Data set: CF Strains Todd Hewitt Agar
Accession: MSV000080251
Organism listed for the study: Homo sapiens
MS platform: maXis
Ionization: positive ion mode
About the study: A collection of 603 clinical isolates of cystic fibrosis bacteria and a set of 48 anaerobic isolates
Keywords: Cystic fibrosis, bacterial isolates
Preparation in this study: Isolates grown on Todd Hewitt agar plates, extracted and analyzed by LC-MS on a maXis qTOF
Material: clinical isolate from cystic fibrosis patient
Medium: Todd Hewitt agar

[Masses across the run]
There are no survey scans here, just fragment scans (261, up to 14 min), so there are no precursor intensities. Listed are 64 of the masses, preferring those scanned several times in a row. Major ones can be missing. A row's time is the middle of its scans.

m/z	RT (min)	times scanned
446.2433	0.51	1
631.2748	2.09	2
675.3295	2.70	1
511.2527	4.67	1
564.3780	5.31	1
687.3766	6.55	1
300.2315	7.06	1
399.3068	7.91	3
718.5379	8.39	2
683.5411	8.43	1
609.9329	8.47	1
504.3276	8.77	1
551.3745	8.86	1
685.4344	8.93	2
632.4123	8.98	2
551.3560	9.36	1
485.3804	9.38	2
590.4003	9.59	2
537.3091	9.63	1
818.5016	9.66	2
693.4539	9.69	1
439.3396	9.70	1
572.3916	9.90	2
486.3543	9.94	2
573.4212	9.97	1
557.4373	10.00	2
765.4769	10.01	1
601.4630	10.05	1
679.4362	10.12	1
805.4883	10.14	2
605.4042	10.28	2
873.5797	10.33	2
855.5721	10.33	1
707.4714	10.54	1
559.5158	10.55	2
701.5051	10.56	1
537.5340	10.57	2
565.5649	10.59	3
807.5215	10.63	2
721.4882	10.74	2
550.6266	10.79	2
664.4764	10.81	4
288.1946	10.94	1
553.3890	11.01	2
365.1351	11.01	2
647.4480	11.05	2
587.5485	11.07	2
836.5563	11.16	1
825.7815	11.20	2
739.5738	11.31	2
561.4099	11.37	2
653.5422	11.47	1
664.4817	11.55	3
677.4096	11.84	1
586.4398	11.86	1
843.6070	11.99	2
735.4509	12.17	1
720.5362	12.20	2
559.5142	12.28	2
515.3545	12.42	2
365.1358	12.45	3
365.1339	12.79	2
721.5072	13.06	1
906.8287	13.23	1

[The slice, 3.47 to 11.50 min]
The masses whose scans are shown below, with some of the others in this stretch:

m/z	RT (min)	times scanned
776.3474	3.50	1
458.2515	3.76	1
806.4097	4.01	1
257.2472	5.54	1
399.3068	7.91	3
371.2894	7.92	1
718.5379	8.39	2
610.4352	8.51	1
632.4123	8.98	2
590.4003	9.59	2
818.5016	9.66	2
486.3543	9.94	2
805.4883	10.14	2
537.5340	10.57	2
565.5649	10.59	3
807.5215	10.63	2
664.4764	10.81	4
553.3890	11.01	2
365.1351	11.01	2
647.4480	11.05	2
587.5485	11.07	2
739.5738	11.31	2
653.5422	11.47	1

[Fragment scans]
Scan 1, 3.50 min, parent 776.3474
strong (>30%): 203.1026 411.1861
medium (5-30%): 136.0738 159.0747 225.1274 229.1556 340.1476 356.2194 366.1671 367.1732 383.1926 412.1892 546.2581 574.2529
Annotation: Likely formula C35H49N7O13 ([M+H]+, ion C35H50N7O13+). Confidence 0.90. Likely class: Polypeptides.
Annotated peaks: 225.1274 C16H17O+; 229.1556 C11H21N2O3+
Structure candidates for C35H49N7O13 [M+H]+, most likely first: CC(C)CC(NC(=O)C1CCC(=O)N1)C(=O)NC(CC(=O)O)C(=O)NC(C)C(=O)NC(Cc1ccc(O)cc1)C(=O)N1CCCC1C(=O)NC(CO)C(=O)O (in silico) 10%; something else 90%

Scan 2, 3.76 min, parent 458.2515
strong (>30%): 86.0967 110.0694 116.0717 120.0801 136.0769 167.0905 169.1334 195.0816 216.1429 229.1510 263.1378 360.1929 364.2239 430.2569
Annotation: Neutral losses: CO to 430.2569. Low-mass fragments fit 120.0801 C8H10N+, 86.0967 C5H12N+. Possible markers: 120.0801 (phenylalanine immonium), 86.0967 (leucine or isoleucine immonium).

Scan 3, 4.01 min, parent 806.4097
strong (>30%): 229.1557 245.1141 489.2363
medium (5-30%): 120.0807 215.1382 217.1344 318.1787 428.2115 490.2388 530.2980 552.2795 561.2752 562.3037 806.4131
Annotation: Tentatively CC(NC(=O)C(NC(=O)C(N)Cc1ccccc1)C(C)C)C(=O)N1CCCC1C(=O)NC(Cc1ccccc1)C(=O)N1CCCC1C(=O)NC(CCC(=O)O)C(=O)O or a related isomer (C41H55N7O10, [M+H]+). Confidence 0.56. Likely class: Carboxylic acids and derivatives.
Annotated peaks: 120.0807 C8H10N+; 215.1382 C10H19N2O3+; 217.1344 C13H17N2O+; 229.1557 C11H21N2O3+; 561.2752 C29H41N2O9+; 806.4131 C41H56N7O10+ (precursor)

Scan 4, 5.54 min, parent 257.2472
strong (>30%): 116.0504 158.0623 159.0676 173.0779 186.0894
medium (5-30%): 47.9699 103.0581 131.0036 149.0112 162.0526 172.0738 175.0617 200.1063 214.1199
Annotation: Best ion formula, uncertain: C16H33O2+. Much of the strong signal is not assigned to this ion.

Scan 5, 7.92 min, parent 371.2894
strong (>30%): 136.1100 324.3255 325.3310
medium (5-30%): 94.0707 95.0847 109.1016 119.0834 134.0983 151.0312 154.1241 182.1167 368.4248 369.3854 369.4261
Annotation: Low-mass fragments fit 109.1016 C8H13+.

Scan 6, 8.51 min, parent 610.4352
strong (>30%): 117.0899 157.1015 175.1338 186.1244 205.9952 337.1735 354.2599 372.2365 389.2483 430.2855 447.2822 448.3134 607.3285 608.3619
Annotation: Low-mass fragments fit 157.1015 C12H13+.

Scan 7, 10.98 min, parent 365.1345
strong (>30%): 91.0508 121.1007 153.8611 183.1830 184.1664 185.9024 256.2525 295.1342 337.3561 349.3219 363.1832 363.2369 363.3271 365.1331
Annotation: Low-mass fragments fit 121.1007 C9H13+.

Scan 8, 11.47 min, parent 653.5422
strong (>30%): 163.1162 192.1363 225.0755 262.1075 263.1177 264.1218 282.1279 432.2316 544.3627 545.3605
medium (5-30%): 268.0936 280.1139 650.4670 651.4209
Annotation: Unknown.

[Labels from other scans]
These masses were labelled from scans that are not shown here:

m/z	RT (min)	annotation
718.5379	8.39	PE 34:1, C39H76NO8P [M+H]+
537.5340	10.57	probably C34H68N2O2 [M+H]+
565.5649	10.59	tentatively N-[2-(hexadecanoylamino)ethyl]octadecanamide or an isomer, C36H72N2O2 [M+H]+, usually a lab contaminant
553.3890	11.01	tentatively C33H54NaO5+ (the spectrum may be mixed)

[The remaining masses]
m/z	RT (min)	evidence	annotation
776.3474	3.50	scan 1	probably C35H49N7O13 [M+H]+
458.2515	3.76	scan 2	unassigned
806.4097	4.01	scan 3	tentatively CC(NC(=O)C(NC(=O)C(N)Cc1ccccc1)C(C)C)C(=O)N1CCCC1C(=O)NC(Cc1ccccc1)C(=O)N1CCCC1C(=O)NC(CCC(=O)O)C(=O)O or an isomer, C41H55N7O10 [M+H]+
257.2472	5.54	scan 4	tentatively C16H33O2+ (the spectrum may be mixed)
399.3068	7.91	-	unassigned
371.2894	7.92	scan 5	unassigned
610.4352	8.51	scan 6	unassigned
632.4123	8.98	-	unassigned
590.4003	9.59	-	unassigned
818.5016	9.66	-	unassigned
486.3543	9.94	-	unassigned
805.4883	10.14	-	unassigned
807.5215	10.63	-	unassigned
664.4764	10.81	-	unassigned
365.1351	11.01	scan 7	unassigned
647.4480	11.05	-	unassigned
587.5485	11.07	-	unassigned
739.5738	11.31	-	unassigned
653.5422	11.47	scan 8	unassigned